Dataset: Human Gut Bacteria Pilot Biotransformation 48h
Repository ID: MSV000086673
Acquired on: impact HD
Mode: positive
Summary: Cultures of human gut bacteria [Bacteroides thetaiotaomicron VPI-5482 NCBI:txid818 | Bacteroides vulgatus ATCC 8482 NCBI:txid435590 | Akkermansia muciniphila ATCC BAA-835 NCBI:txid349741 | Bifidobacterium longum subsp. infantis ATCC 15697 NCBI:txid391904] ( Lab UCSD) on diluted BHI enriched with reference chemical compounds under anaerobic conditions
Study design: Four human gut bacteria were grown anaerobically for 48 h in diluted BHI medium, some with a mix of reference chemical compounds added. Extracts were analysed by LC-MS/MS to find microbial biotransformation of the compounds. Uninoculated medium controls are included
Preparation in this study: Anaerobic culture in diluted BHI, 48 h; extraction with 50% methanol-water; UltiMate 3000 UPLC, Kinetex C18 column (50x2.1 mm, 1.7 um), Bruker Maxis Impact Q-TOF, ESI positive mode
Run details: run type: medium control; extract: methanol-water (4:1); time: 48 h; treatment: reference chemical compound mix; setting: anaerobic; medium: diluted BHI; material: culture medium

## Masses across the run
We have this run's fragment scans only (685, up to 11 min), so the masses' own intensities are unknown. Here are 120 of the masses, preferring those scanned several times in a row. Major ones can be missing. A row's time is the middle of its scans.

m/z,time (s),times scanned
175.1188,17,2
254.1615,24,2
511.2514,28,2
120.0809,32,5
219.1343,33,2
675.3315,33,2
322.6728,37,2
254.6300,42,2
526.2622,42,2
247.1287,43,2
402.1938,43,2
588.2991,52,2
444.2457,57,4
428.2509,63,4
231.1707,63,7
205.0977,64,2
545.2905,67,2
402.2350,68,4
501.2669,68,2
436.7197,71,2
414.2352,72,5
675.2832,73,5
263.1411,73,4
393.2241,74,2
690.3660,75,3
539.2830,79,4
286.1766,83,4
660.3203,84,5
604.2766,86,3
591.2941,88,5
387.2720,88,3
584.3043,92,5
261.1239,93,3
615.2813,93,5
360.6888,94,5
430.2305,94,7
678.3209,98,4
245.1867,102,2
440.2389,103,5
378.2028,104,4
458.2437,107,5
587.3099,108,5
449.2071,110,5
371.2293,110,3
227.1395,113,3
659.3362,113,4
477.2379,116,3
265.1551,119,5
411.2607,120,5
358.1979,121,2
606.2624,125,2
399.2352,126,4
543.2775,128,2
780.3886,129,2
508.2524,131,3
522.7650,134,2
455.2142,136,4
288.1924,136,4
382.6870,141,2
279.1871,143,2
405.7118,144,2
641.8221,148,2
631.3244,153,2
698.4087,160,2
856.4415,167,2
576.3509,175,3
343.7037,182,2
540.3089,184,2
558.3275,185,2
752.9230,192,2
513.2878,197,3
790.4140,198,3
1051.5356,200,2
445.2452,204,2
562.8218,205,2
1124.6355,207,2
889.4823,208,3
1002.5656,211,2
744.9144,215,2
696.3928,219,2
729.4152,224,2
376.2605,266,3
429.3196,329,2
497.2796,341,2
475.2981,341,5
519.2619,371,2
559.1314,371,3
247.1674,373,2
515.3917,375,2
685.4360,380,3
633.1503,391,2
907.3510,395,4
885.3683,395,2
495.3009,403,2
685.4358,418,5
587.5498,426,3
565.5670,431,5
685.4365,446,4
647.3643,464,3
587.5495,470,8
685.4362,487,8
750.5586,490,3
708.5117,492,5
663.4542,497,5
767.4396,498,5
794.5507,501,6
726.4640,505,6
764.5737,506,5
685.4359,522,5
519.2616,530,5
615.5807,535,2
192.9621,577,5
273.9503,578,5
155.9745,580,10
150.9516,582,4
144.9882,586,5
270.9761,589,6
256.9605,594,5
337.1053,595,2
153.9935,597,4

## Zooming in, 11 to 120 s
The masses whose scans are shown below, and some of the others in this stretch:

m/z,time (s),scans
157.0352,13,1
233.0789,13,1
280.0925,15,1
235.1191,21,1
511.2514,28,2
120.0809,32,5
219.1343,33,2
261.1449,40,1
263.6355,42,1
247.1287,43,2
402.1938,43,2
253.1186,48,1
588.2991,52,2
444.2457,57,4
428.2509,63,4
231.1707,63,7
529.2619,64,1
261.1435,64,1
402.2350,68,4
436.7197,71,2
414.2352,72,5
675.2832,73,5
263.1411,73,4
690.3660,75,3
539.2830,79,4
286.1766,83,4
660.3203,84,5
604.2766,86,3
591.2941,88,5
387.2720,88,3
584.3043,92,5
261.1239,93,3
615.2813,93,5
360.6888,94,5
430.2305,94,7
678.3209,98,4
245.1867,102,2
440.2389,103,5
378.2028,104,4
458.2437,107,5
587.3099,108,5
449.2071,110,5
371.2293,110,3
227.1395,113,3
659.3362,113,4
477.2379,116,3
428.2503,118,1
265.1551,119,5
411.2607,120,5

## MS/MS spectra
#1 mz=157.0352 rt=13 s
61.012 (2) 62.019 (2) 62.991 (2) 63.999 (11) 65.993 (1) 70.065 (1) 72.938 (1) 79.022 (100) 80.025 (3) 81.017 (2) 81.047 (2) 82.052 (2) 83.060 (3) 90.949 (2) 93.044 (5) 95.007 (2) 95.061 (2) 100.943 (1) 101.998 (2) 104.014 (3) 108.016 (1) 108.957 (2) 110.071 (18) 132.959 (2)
Best ion formula, uncertain: C4H13O2S2+. This spectrum alone may not be enough to confirm it. (p = 0.82).
Peaks: m/z 79.022 C2H7OS+ (loss of C2H6OS)

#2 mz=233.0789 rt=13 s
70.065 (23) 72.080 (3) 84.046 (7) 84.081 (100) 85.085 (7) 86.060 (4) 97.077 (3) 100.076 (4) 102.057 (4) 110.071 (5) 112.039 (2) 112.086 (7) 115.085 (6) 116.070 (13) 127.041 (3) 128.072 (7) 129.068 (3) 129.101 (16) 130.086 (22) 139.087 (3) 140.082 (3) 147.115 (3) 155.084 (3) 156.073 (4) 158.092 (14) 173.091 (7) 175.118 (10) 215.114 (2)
Fragments with one fitting formula: 128.072 C6H10NO2+, 116.070 C5H10NO2+, 84.081 C5H10N+, 70.065 C4H8N+. No formula scored well. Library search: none.

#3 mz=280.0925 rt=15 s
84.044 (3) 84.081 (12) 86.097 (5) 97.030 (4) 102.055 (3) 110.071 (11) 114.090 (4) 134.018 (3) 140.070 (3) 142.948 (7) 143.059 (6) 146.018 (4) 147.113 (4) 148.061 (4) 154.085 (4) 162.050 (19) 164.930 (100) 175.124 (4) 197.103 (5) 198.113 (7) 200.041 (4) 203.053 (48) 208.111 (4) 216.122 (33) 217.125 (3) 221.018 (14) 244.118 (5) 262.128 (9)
Ion formula C8H20NNaO6P+; adduct and structure open. This scan alone may not settle the call.

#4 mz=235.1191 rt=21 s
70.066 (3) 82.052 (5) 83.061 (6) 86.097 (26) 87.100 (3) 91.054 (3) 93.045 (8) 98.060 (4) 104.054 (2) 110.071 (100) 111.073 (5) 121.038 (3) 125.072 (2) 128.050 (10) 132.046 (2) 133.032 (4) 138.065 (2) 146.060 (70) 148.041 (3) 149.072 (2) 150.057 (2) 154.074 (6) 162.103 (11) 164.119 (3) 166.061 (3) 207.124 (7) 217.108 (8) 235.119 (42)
[M+H]+ of C11H14N4O2; best candidate, uncertain: Cyclo(his-pro), O=C1C(Cc2cnc[nH]2)N=C(O)C2CCCN12. (p = 0.68). Class: Carboxylic acids and derivatives.
Peaks: m/z 83.061 C4H7N2+; m/z 86.097 C5H12N+; m/z 93.045 C5H5N2+; m/z 98.060 C5H8NO+; m/z 110.071 C5H8N3+; m/z 128.050 C9H6N+; m/z 146.060 C9H8NO+ (loss of C2H7N3O); m/z 162.103 C9H12N3+ (loss of C2H3NO2); m/z 207.124 C10H15N4O+ (loss of CO); m/z 217.108 C11H13N4O+ (loss of H2O); m/z 235.119 C11H15N4O2+ precursor
Structure candidates for C11H14N4O2 [M+H]+, most likely first: Cyclo(his-pro), O=C1C(Cc2cnc[nH]2)N=C(O)C2CCCN12: 68%; something else: 32%

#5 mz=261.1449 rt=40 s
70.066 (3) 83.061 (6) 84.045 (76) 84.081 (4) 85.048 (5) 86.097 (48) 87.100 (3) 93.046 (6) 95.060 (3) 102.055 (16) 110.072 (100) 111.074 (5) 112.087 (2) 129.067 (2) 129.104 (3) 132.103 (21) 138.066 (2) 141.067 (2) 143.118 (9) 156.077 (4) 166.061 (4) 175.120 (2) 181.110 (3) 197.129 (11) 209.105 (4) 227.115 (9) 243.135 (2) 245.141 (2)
Tentatively Glu-Leu, CC(C)CC(NC(=O)C(N)CCC(=O)O)C(=O)O or a related isomer (C11H20N2O5, [M+H]+). (p = 0.50). Class: Carboxylic acids and derivatives.
Peaks: m/z 83.061 C4H7N2+; m/z 84.045 C4H6NO+; m/z 86.097 C5H12N+; m/z 93.046 C5H5N2+; m/z 102.055 C4H8NO2+; m/z 132.103 C6H14NO2+; m/z 143.118 C7H15N2O+; m/z 197.129 C10H17N2O2+ (loss of CH2O2 + H2O)
Structure candidates for C11H20N2O5 [M+H]+, most likely first: Glu-Leu, CC(C)CC(NC(=O)C(N)CCC(=O)O)C(=O)O: 27%; something else: 73%

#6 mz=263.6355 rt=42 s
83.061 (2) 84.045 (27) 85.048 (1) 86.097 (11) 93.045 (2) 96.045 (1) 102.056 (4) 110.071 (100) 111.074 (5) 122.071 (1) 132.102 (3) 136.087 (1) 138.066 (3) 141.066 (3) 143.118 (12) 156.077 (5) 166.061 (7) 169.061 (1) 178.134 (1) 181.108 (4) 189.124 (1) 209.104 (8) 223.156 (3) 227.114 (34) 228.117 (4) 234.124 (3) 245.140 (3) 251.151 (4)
No formula scored well. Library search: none.

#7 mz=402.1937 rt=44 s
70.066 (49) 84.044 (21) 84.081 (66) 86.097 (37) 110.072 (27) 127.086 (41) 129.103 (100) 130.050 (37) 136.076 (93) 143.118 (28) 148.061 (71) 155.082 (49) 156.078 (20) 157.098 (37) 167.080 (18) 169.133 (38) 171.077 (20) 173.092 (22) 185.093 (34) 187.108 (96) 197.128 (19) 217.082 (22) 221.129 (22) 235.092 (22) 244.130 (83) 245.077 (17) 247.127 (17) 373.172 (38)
Fragments with one fitting formula: 130.050 C5H8NO3+, 86.097 C5H12N+, 84.081 C5H10N+, 84.044 C4H6NO+, 70.066 C4H8N+. No formula scored well. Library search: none.

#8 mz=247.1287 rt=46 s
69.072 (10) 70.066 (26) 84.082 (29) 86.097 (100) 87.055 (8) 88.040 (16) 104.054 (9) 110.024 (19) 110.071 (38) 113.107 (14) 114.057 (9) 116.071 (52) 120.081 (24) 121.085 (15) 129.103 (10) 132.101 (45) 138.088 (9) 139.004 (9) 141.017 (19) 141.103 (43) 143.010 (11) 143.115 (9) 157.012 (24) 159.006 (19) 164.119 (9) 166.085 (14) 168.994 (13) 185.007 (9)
Tentatively aspartylleucine, CC(C)CC(NC(=O)C(N)CC(=O)O)C(=O)O or a related isomer (C10H18N2O5, [M+H]+). (p = 0.55). Class: Carboxylic acids and derivatives. This scan alone may not settle the call.
Peaks: m/z 70.066 C4H8N+; m/z 84.082 C5H10N+; m/z 86.097 C5H12N+; m/z 87.055 C3H7N2O+; m/z 88.040 C3H6NO2+; m/z 110.024 C5H4NO2+; m/z 113.107 C6H13N2+; m/z 116.071 C5H10NO2+; m/z 120.081 C8H10N+; m/z 121.085 C5H13O3+; m/z 129.103 C6H13N2O+; m/z 132.101 C6H14NO2+; m/z 141.103 C7H13N2O+; m/z 166.085 C9H12NO2+
Structure candidates for C10H18N2O5 [M+H]+, most likely first: aspartylleucine, CC(C)CC(NC(=O)C(N)CC(=O)O)C(=O)O: 22%; beta-Aspartylleucine, CC(C)CC(NC(=O)CC(N)C(=O)O)C(=O)O: 6%; Asp-Ile, CCC(C)C(NC(=O)C(N)CC(=O)O)C(=O)O: 4%; 2-[(2-amino-3-carboxypropanoyl)amino]hexanoic acid, CCCCC(NC(=O)C(N)CC(=O)O)C(=O)O: 3%; Leu-Asp, CC(C)CC(N)C(=O)NC(CC(=O)O)C(=O)O: 3%; something else: 62%

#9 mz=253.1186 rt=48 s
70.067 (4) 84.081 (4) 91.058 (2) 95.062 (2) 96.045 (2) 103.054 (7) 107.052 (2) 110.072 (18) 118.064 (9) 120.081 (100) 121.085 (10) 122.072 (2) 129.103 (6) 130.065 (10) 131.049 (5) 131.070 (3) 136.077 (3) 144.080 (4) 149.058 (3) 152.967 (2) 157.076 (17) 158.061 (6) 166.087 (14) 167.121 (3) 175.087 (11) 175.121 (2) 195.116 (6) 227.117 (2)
Tentatively Ser-phe, NC(CO)C(=O)NC(Cc1ccccc1)C(=O)O or a related isomer (C12H16N2O4, [M+H]+). (p = 0.62). Class: Carboxylic acids and derivatives.
Peaks: m/z 70.067 C4H8N+; m/z 103.054 C8H7+; m/z 118.064 C8H8N+; m/z 120.081 C8H10N+; m/z 129.103 C6H13N2O+; m/z 130.065 C9H8N+; m/z 131.049 C9H7O+; m/z 157.076 C10H9N2+; m/z 158.061 C10H8NO+; m/z 166.087 C9H12NO2+ (loss of C3H5NO2); m/z 175.087 C10H11N2O+ (loss of C2H6O3)

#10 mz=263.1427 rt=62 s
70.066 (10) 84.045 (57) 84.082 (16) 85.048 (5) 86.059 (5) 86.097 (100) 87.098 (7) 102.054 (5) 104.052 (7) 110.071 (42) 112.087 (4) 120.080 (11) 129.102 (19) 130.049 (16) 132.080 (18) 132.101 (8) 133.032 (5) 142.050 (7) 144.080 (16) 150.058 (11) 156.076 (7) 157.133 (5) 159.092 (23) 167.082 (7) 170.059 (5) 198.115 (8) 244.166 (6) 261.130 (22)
Fragments with one fitting formula: 86.097 C5H12N+, 84.082 C5H10N+, 84.045 C4H6NO+, 70.066 C4H8N+. No formula scored well. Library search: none.

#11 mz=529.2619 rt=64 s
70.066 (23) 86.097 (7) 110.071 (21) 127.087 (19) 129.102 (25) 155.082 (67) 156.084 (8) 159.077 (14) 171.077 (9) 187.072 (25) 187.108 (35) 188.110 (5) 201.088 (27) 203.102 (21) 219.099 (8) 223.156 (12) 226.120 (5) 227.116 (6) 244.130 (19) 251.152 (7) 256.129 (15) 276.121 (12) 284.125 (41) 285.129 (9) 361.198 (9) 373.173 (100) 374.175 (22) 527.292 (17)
Likely formula C22H36N6O9 ([M+H]+, ion C22H37N6O9+). This scan alone may not settle the call. (p = 0.79).
Peaks: m/z 70.066 C4H8N+; m/z 86.097 C5H12N+; m/z 110.071 C5H8N3+; m/z 127.087 C6H11N2O+; m/z 129.102 C6H13N2O+; m/z 155.082 C7H11N2O2+; m/z 159.077 C6H11N2O3+; m/z 171.077 C7H11N2O3+; m/z 187.108 C8H15N2O3+; m/z 203.102 C8H15N2O4+; m/z 223.156 C11H19N4O+; m/z 244.130 C10H18N3O4+; m/z 251.152 C12H19N4O2+; m/z 256.129 C11H18N3O4+; m/z 284.125 C12H18N3O5+; m/z 373.173 C15H25N4O7+

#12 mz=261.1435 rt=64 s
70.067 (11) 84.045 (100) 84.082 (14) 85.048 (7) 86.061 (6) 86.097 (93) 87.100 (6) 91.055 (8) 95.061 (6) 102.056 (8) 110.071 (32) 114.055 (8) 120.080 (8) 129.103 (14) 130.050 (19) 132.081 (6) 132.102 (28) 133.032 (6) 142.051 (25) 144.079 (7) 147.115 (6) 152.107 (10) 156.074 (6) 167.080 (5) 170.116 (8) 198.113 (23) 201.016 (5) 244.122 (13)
Tentatively gamma-Glutamylleucine, CC(C)CC(NC(=O)CCC(N)C(=O)O)C(=O)O or a related isomer (C11H20N2O5, [M+H]+). (p = 0.59). Class: Carboxylic acids and derivatives.
Peaks: m/z 84.045 C4H6NO+; m/z 84.082 C5H10N+; m/z 86.061 C4H8NO+; m/z 86.097 C5H12N+; m/z 91.055 C7H7+; m/z 95.061 C5H7N2+; m/z 102.056 C4H8NO2+; m/z 114.055 C5H8NO2+; m/z 120.080 C8H10N+; m/z 129.103 C6H13N2O+; m/z 130.050 C5H8NO3+; m/z 132.081 C9H10N+; m/z 132.102 C6H14NO2+; m/z 142.051 C6H8NO3+; m/z 152.107 C9H14NO+; m/z 198.113 C10H16NO3+ (loss of CH5NO2)
Structure candidates for C11H20N2O5 [M+H]+, most likely first: gamma-Glutamylleucine, CC(C)CC(NC(=O)CCC(N)C(=O)O)C(=O)O: 37%; gamma-Glu-Ile, CCC(C)C(NC(=O)CCC(N)C(=O)O)C(=O)O: 11%; Glu-Leu, CC(C)CC(NC(=O)C(N)CCC(=O)O)C(=O)O: 4%; something else: 48%

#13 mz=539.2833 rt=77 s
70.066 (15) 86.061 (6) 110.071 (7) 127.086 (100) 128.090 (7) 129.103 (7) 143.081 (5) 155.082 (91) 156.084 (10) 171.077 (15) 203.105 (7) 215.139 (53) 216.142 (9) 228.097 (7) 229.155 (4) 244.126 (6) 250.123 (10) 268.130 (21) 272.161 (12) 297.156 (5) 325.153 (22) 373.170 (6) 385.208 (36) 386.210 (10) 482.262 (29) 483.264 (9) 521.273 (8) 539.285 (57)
Likely formula C24H38N6O8 ([M+H]+, ion C24H39N6O8+). (p = 0.97). Class: Polypeptides.
Peaks: m/z 70.066 C4H8N+; m/z 86.061 C4H8NO+; m/z 110.071 C5H8N3+; m/z 127.086 C6H11N2O+; m/z 129.103 C6H13N2O+; m/z 143.081 C6H11N2O2+; m/z 155.082 C7H11N2O2+; m/z 171.077 C7H11N2O3+; m/z 203.105 C9H11N6+; m/z 215.139 C10H19N2O3+; m/z 229.155 C11H21N2O3+; m/z 244.126 C5H18N5O6+; m/z 250.123 C17H16NO+; m/z 268.130 C12H18N3O4+; m/z 272.161 C12H22N3O4+; m/z 373.170 C15H25N4O7+; m/z 482.262 C22H36N5O7+ (loss of C2H3NO); m/z 521.273 C24H37N6O7+ (loss of H2O); m/z 539.285 C24H39N6O8+ precursor
Structure candidates for C24H38N6O8 [M+H]+, most likely first: CC(C)C(NC(=O)C1CCCN1C(=O)CNC(=O)C1CC(O)CN1C(=O)C1CCCN1C(=O)CN)C(=O)O (in silico): 21%; something else: 79%

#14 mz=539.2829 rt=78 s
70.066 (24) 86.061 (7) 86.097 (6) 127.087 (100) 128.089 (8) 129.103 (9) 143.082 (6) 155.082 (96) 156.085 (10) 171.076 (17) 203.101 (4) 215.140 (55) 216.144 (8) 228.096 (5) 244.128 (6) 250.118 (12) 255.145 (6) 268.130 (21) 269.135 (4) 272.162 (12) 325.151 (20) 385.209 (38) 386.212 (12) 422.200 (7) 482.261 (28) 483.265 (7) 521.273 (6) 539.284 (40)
Likely formula C24H38N6O8 ([M+H]+, ion C24H39N6O8+). (p = 0.97).
Peaks: m/z 70.066 C4H8N+; m/z 86.061 C4H8NO+; m/z 86.097 C5H12N+; m/z 127.087 C6H11N2O+; m/z 129.103 C6H13N2O+; m/z 143.082 C6H11N2O2+; m/z 155.082 C7H11N2O2+; m/z 171.076 C7H11N2O3+; m/z 215.140 C10H19N2O3+; m/z 250.118 C12H16N3O3+; m/z 268.130 C12H18N3O4+; m/z 272.162 C12H22N3O4+; m/z 325.151 C14H21N4O5+; m/z 385.209 C17H29N4O6+; m/z 482.261 C22H36N5O7+ (loss of C2H3NO); m/z 521.273 C24H37N6O7+ (loss of H2O); m/z 539.284 C24H39N6O8+ precursor
Structure candidates for C24H38N6O8 [M+H]+, most likely first: CC(C)C(NC(=O)C1CCCN1C(=O)CNC(=O)C1CC(O)CN1C(=O)C1CCCN1C(=O)CN)C(=O)O (in silico): 21%; something else: 79%

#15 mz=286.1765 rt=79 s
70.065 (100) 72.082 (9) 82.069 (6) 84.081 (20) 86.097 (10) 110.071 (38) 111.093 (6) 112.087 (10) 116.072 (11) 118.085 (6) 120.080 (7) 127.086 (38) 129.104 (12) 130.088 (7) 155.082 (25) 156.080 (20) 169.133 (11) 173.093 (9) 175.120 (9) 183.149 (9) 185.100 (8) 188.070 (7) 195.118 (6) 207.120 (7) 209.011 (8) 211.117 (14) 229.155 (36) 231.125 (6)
Likely formula C13H23N3O4 ([M+H]+, ion C13H24N3O4+). (p = 0.99).
Peaks: m/z 70.065 C4H8N+; m/z 72.082 C4H10N+; m/z 84.081 C5H10N+; m/z 86.097 C5H12N+; m/z 110.071 C5H8N3+; m/z 112.087 C5H10N3+; m/z 116.072 C5H10NO2+; m/z 120.080 C8H10N+; m/z 127.086 C6H11N2O+; m/z 155.082 C7H11N2O2+; m/z 156.080 C11H10N+; m/z 173.093 C7H13N2O3+; m/z 183.149 C10H19N2O+; m/z 229.155 C11H21N2O3+ (loss of C2H3NO)
Structure candidates for C13H23N3O4 [M+H]+, most likely first: Gly-Pro-Ile, CCC(C)C(NC(=O)C1CCCN1C(=O)CN)C(=O)O: 25%; Gly-Pro-Leu, CC(C)CC(NC(=O)C1CCCN1C(=O)CN)C(=O)O: 6%; something else: 69%

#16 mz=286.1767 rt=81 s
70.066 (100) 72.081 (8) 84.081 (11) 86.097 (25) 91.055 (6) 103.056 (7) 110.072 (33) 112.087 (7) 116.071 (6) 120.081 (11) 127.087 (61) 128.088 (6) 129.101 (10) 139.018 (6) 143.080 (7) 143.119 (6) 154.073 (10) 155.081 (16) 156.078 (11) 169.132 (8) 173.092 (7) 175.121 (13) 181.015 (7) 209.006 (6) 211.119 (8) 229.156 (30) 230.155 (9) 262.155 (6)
Likely formula C13H23N3O4 ([M+H]+, ion C13H24N3O4+). (p = 0.93).
Peaks: m/z 70.066 C4H8N+; m/z 72.081 C4H10N+; m/z 84.081 C5H10N+; m/z 86.097 C5H12N+; m/z 91.055 C7H7+; m/z 110.072 C5H8N3+; m/z 112.087 C5H10N3+; m/z 116.071 C5H10NO2+; m/z 120.081 C8H10N+; m/z 127.087 C6H11N2O+; m/z 129.101 C6H13N2O+; m/z 143.119 C7H15N2O+; m/z 154.073 C7H10N2O2+•; m/z 155.081 C7H11N2O2+; m/z 156.078 C6H10N3O2+; m/z 173.092 C7H13N2O3+; m/z 229.156 C11H21N2O3+ (loss of C2H3NO)
Structure candidates for C13H23N3O4 [M+H]+, most likely first: Gly-Pro-Ile, CCC(C)C(NC(=O)C1CCCN1C(=O)CN)C(=O)O: 15%; Gly-Pro-Leu, CC(C)CC(NC(=O)C1CCCN1C(=O)CN)C(=O)O: 10%; something else: 75%

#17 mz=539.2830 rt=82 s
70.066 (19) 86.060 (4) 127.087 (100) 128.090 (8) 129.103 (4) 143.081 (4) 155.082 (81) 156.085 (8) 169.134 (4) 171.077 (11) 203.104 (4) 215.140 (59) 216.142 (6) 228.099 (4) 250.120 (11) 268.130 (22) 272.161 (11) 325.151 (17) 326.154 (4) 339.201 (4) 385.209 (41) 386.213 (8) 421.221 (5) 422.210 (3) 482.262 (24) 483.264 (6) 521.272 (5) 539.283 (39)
Likely formula C24H38N6O8 ([M+H]+, ion C24H39N6O8+). (p = 0.98). Class: Polypeptides.
Peaks: m/z 70.066 C4H8N+; m/z 127.087 C6H11N2O+; m/z 155.082 C7H11N2O2+; m/z 171.077 C7H11N2O3+; m/z 215.140 C10H19N2O3+; m/z 228.099 C9H14N3O4+; m/z 250.120 C12H16N3O3+; m/z 268.130 C12H18N3O4+; m/z 272.161 C12H22N3O4+; m/z 325.151 C14H21N4O5+; m/z 385.209 C17H29N4O6+; m/z 482.262 C22H36N5O7+ (loss of C2H3NO); m/z 521.272 C24H37N6O7+ (loss of H2O); m/z 539.283 C24H39N6O8+ precursor
Structure candidates for C24H38N6O8 [M+H]+, most likely first: CC(C)C(NC(=O)C1CCCN1C(=O)CNC(=O)C1CC(O)CN1C(=O)C1CCCN1C(=O)CN)C(=O)O (in silico): 21%; something else: 79%

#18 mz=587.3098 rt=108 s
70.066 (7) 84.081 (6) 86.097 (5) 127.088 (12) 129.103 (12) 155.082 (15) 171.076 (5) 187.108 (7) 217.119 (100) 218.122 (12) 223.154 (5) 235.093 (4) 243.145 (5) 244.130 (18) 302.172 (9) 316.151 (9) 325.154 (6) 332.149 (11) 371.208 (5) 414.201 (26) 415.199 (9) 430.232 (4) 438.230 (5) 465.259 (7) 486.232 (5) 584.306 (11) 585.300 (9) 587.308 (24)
Fragments with one fitting formula: 127.088 C6H11N2O+, 84.081 C5H10N+, 70.066 C4H8N+. No formula scored well. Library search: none.

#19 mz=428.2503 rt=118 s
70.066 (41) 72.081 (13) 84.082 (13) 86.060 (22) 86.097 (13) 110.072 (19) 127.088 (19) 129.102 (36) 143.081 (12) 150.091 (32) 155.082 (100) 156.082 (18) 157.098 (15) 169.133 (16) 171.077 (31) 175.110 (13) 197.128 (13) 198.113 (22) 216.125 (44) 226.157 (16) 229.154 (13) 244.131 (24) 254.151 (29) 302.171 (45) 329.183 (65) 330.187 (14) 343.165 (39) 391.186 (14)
Likely formula C19H33N5O6 ([M+H]+, ion C19H34N5O6+). (p = 0.80).
Peaks: m/z 70.066 C4H8N+; m/z 72.081 C4H10N+; m/z 86.060 C4H8NO+; m/z 86.097 C5H12N+; m/z 110.072 C5H8N3+; m/z 127.088 C6H11N2O+; m/z 129.102 C6H13N2O+; m/z 143.081 C6H11N2O2+; m/z 150.091 C9H12NO+; m/z 155.082 C7H11N2O2+; m/z 156.082 C11H10N+; m/z 157.098 C7H13N2O2+; m/z 171.077 C7H11N2O3+; m/z 175.110 C10H13N3+•; m/z 197.128 C10H17N2O2+; m/z 198.113 C10H16NO3+; m/z 229.154 C11H21N2O3+; m/z 254.151 C12H20N3O3+; m/z 302.171 C13H24N3O5+; m/z 329.183 C14H25N4O5+ (loss of C5H9NO)
Structure candidates for C19H33N5O6 [M+H]+, most likely first: CC(C)C(N)C(=O)N1CCCC1C(=O)NCC(=O)NC(C(=O)NCC(=O)O)C(C)C: 43%; something else: 57%

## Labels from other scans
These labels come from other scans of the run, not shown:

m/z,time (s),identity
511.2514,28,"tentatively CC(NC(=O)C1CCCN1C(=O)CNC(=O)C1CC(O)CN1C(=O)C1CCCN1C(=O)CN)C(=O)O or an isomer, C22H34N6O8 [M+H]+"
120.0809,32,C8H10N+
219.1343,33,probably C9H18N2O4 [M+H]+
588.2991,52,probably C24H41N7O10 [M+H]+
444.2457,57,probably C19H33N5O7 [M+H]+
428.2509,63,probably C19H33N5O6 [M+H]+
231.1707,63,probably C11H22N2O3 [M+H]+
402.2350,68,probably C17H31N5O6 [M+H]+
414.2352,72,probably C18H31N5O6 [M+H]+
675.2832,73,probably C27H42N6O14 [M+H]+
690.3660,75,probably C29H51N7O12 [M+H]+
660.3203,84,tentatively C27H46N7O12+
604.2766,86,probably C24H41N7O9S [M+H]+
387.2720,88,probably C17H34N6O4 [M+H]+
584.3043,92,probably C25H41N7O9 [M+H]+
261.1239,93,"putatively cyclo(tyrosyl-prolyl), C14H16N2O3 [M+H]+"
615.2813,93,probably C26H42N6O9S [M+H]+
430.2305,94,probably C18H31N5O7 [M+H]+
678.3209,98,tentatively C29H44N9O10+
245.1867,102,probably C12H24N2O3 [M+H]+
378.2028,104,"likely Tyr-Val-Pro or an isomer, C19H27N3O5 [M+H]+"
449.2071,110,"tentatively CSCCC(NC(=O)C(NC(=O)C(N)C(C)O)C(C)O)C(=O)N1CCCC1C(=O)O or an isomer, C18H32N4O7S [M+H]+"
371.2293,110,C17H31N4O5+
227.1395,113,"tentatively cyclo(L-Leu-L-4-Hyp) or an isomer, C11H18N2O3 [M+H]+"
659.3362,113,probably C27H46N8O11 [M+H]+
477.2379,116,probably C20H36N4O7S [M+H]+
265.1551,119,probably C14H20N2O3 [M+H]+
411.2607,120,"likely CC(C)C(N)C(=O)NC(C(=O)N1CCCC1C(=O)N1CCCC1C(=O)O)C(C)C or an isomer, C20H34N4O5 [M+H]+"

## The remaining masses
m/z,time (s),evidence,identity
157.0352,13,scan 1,tentatively C4H13O2S2+
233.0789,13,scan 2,unassigned
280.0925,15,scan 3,probably C8H20NNaO6P+
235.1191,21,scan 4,"tentatively Cyclo(his-pro), C11H14N4O2 [M+H]+"
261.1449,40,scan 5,"tentatively Glu-Leu or an isomer, C11H20N2O5 [M+H]+"
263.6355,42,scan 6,unassigned
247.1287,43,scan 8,"tentatively aspartylleucine or an isomer, C10H18N2O5 [M+H]+"
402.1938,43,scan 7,unassigned
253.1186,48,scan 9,"tentatively Ser-phe or an isomer, C12H16N2O4 [M+H]+"
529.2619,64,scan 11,probably C22H36N6O9 [M+H]+
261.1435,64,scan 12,"tentatively gamma-Glutamylleucine or an isomer, C11H20N2O5 [M+H]+"
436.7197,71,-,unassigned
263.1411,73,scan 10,unassigned
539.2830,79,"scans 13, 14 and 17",probably C24H38N6O8 [M+H]+
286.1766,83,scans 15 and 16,probably C13H23N3O4 [M+H]+
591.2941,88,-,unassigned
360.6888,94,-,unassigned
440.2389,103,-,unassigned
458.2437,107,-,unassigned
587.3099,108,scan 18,unassigned
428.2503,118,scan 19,probably C19H33N5O6 [M+H]+